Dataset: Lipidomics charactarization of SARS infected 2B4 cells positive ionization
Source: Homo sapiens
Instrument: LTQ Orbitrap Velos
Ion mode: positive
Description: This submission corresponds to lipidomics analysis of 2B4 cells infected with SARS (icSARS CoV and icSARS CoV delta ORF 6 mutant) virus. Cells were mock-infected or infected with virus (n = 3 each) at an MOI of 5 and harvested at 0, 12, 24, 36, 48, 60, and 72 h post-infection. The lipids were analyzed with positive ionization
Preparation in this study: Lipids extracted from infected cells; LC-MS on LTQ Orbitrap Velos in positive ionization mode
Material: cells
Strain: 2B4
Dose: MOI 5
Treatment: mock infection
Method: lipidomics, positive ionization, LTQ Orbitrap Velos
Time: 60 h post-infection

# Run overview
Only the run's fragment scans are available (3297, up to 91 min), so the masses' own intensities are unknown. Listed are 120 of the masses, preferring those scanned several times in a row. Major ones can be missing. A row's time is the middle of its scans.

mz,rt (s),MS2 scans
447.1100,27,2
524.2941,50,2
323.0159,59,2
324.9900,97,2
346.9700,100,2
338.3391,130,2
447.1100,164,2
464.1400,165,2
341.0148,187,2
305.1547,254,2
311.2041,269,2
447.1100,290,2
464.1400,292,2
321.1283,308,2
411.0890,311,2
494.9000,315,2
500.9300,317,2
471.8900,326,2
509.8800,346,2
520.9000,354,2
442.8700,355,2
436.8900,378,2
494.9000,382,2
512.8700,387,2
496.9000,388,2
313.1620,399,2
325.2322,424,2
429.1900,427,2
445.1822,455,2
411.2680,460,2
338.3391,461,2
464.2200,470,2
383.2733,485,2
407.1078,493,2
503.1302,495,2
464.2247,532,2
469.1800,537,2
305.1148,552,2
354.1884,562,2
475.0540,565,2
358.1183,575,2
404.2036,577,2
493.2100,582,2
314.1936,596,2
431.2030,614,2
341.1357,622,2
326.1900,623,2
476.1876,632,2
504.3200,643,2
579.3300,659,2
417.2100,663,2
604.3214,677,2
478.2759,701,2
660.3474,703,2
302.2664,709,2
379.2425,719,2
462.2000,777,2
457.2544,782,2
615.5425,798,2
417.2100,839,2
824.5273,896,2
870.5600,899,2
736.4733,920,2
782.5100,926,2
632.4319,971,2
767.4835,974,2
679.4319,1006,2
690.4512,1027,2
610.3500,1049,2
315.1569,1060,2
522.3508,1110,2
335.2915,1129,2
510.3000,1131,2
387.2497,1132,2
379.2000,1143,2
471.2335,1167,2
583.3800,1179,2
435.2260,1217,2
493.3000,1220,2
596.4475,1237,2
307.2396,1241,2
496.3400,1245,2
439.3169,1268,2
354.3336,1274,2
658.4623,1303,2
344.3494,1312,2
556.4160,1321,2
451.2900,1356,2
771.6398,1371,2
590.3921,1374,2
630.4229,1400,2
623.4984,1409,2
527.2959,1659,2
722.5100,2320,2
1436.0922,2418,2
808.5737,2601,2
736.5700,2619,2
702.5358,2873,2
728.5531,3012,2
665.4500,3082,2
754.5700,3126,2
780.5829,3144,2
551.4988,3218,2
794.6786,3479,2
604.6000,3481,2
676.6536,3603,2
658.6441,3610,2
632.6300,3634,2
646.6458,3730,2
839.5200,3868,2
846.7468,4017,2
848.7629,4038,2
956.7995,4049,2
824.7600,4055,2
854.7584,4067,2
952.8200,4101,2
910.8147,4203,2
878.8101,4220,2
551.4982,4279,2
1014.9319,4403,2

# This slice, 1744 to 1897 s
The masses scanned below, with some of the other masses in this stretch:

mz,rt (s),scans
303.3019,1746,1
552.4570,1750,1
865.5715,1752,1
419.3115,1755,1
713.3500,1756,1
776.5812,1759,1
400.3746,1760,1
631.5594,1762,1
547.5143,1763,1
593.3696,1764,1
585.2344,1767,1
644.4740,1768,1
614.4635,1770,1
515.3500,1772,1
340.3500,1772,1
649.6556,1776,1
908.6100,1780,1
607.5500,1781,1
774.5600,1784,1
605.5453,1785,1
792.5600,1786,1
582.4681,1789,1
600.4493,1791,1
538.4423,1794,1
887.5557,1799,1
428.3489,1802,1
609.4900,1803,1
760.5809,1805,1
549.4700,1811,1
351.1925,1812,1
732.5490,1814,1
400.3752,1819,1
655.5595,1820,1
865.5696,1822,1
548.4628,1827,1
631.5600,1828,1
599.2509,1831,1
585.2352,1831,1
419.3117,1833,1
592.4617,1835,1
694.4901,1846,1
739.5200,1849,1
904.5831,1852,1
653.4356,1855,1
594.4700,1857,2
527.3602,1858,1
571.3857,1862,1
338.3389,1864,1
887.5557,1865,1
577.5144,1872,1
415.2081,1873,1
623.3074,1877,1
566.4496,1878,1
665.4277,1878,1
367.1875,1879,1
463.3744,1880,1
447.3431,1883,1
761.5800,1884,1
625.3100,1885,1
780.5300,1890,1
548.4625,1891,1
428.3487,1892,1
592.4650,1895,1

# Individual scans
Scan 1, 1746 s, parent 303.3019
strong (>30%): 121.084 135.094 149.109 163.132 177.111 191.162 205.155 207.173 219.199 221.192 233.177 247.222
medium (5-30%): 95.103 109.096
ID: Ion formula C22H39+; adduct and structure open. A better scan would help confirm this. Some main peaks are unassigned, so the spectrum may be mixed.

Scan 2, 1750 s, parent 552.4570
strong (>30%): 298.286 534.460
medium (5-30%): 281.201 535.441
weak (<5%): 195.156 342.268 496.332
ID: Tentative composition C33H62NO5+. A better scan would help confirm this.

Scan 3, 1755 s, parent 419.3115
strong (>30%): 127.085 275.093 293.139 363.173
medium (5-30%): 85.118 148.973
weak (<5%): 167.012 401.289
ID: Ion formula C26H43O4+; adduct and structure open. A better scan would help confirm this. Some main peaks are unassigned, so the spectrum may be mixed.

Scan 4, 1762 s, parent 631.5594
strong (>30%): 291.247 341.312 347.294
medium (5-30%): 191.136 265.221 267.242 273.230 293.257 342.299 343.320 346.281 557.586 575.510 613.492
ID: Ion formula C41H75O4+; adduct and structure open. A better scan would help confirm this.

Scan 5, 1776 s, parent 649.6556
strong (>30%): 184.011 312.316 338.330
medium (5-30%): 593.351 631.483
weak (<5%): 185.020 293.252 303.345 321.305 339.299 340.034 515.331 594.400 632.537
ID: Tentative composition C42H85N2O2+. A better scan would help confirm this.

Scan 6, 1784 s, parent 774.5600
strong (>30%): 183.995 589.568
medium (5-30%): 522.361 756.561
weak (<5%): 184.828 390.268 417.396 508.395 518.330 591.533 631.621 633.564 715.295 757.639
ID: Tentative composition C42H81NO9P+. A better scan would help confirm this.

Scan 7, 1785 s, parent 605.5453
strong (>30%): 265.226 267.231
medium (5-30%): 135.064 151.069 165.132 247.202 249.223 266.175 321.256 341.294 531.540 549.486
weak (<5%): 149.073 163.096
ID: Tentative composition C39H73O4+.

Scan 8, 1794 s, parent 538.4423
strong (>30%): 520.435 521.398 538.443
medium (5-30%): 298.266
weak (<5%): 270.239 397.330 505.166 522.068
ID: Tentative composition C32H60NO5+. A better scan would help confirm this.

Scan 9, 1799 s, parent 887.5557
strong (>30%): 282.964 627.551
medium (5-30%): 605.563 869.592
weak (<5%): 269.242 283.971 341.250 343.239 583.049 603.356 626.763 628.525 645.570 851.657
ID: Ion C47H84O13P+, likely [M+H]+ of C47H83O13P; structure open. A better scan would help confirm this. Confidence 0.73.
Peaks: 605.563 C43H73O+ | 627.551 C38H75O6+

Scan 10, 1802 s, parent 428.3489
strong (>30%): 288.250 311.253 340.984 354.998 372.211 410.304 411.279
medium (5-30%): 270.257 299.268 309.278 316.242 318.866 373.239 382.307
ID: Tentative composition C28H46NO2+. A better scan would help confirm this. Some main peaks are unassigned, so the spectrum may be mixed.

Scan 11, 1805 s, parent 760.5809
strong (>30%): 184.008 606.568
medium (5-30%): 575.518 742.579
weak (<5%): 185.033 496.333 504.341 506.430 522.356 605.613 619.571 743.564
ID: Tentative composition C42H83NO8P+. A better scan would help confirm this.

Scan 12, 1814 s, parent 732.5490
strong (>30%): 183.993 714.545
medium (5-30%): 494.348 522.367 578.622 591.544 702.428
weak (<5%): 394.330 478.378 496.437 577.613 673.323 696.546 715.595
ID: Tentative composition C40H79NO8P+. A better scan would help confirm this. Confidence 0.72.
Peaks: 394.330 C24H44NO3+ | 591.544 C35H76O4P+

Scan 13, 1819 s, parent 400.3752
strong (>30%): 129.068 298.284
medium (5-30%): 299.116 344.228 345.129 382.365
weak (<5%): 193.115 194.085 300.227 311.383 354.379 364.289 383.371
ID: Ion formula C24H50NO3+; adduct and structure open. Confidence 0.91.
Peaks: 382.365 C24H48NO2+ (H2O lost)

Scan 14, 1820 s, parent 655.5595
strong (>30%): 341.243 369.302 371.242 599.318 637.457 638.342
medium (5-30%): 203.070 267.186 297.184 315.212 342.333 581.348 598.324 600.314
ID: Tentative composition C43H75O4+. A better scan would help confirm this. Some main peaks are unassigned, so the spectrum may be mixed.

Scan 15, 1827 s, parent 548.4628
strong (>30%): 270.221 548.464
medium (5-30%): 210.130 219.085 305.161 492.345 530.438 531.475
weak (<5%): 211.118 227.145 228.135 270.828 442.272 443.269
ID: Tentative composition C34H62NO4+. A better scan would help confirm this.

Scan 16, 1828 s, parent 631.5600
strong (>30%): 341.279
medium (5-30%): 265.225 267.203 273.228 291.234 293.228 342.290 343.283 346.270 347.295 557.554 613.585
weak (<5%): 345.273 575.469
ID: Ion formula C41H75O4+; adduct and structure open. A better scan would help confirm this.

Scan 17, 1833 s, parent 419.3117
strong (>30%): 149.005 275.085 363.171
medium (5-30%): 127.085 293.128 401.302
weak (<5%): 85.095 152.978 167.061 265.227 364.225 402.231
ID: Ion formula C26H43O4+; adduct and structure open. A better scan would help confirm this. Some main peaks are unassigned, so the spectrum may be mixed.

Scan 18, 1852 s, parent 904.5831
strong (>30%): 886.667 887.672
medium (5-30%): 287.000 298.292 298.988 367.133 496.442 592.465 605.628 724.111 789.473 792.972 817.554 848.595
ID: Tentative composition C47H87NO13P+. Some main peaks are unassigned, so the spectrum may be mixed.

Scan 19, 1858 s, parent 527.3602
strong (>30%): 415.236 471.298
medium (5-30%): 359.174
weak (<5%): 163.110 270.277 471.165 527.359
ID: Ion C33H52O3P+, likely [M+H]+ of C33H51O3P; structure open. Confidence 0.82. Likely class: Benzene and substituted derivatives.
Peaks: 359.174 C21H28O3P+ | 415.236 C25H36O3P+ | 471.298 C29H44O3P+ (C4H8 lost) | 527.359 C33H52O3P+ (precursor)
Chance of each structure for C33H51O3P [M+H]+: CC(C)(C)OP1Oc2c(cc(C(C)(C)C)cc2C(C)(C)C)Cc2cc(C(C)(C)C)cc(C(C)(C)C)c2O1 12% | CCCCOP1Oc2c(cc(C(C)(C)C)cc2C(C)(C)C)Cc2cc(C(C)(C)C)cc(C(C)(C)C)c2O1 (in silico) 10% | CC(C)COP1Oc2c(cc(C(C)(C)C)cc2C(C)(C)C)Cc2cc(C(C)(C)C)cc(C(C)(C)C)c2O1 7% | CCC(C)OP1Oc2c(cc(C(C)(C)C)cc2C(C)(C)C)Cc2cc(C(C)(C)C)cc(C(C)(C)C)c2O1 4% | not listed 67%

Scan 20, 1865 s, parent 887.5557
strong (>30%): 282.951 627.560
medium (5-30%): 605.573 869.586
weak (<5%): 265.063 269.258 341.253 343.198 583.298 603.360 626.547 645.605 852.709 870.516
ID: Ion C45H85NaO13P+, likely [M+Na]+ of C45H85O13P; structure open. Confidence 0.92. Likely class: Glycerophospholipids. A better scan would help confirm this.

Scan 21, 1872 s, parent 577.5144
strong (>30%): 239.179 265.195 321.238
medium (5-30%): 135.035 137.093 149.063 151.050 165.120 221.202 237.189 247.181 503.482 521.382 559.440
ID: Ion formula C37H69O4+; adduct and structure open. A better scan would help confirm this.

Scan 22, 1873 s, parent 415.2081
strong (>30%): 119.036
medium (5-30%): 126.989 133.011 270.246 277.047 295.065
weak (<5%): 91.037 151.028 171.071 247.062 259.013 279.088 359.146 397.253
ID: Tentative composition C24H31O6+. A better scan would help confirm this. Some main peaks are unassigned, so the spectrum may be mixed.

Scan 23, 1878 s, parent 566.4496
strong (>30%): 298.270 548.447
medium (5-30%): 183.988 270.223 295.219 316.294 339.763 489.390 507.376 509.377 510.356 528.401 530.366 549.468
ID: Tentative composition C30H65NO6P+. A better scan would help confirm this.

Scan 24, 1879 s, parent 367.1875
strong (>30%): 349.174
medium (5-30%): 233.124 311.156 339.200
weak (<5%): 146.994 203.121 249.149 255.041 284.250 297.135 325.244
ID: Ion formula C23H27O4+; adduct and structure open. A better scan would help confirm this.

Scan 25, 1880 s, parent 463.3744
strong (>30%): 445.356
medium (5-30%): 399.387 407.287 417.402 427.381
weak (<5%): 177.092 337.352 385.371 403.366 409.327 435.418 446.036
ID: Ion formula C29H51O4+; adduct and structure open. A better scan would help confirm this. Some main peaks are unassigned, so the spectrum may be mixed.

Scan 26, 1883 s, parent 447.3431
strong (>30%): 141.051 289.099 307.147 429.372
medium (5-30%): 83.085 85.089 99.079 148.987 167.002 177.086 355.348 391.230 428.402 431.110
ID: Tentative composition C28H47O4+. Some main peaks are unassigned, so the spectrum may be mixed.

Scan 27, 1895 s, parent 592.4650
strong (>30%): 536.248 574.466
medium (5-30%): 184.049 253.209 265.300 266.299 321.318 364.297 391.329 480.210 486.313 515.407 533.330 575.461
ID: Ion formula C32H67NO6P+; adduct and structure open. A better scan would help confirm this.

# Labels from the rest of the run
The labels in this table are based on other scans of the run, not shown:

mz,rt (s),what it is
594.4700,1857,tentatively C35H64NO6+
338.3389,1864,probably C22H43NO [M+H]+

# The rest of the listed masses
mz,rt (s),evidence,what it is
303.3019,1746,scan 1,probably C22H39+ (the spectrum may be mixed)
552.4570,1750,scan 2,tentatively C33H62NO5+
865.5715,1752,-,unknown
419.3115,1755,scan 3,probably C26H43O4+ (the spectrum may be mixed)
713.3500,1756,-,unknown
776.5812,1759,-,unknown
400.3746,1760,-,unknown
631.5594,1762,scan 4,probably C41H75O4+
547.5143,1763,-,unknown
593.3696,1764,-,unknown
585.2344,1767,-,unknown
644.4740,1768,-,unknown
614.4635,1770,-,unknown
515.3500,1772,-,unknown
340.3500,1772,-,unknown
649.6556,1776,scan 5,tentatively C42H85N2O2+
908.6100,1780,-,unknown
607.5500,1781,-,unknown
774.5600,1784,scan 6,tentatively C42H81NO9P+
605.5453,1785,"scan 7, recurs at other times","tentatively C39H73O4+ (perhaps background, or a peak's tail)"
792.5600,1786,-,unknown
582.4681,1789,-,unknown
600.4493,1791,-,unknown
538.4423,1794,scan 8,tentatively C32H60NO5+
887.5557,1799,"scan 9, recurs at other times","probably C47H83O13P [M+H]+ (perhaps background, or a peak's tail)"
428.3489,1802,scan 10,tentatively C28H46NO2+ (the spectrum may be mixed)
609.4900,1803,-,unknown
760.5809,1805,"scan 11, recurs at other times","tentatively C42H83NO8P+ (perhaps background, or a peak's tail)"
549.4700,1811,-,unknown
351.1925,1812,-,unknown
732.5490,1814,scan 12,tentatively C40H79NO8P+
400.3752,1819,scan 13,C24H50NO3+
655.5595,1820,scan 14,tentatively C43H75O4+ (the spectrum may be mixed)
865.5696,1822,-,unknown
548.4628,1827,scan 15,tentatively C34H62NO4+
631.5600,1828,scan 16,probably C41H75O4+
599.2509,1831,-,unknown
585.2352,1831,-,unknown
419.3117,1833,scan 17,probably C26H43O4+ (the spectrum may be mixed)
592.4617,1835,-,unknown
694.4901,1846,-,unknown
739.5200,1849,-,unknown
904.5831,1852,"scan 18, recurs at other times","tentatively C47H87NO13P+ (the spectrum may be mixed) (perhaps background, or a peak's tail)"
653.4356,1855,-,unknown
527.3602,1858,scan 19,probably C33H51O3P [M+H]+
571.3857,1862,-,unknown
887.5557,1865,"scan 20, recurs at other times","probably C45H85O13P [M+Na]+ (perhaps background, or a peak's tail)"
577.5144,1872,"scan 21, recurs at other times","probably C37H69O4+ (perhaps background, or a peak's tail)"
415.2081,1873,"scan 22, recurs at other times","tentatively C24H31O6+ (the spectrum may be mixed) (perhaps background, or a peak's tail)"
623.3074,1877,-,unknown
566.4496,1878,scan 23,tentatively C30H65NO6P+
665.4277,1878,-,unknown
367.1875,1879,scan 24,probably C23H27O4+
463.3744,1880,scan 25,probably C29H51O4+ (the spectrum may be mixed)
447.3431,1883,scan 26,tentatively C28H47O4+ (the spectrum may be mixed)
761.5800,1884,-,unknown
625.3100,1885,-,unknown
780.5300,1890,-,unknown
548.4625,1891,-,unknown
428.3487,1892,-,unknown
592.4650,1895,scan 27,probably C32H67NO6P+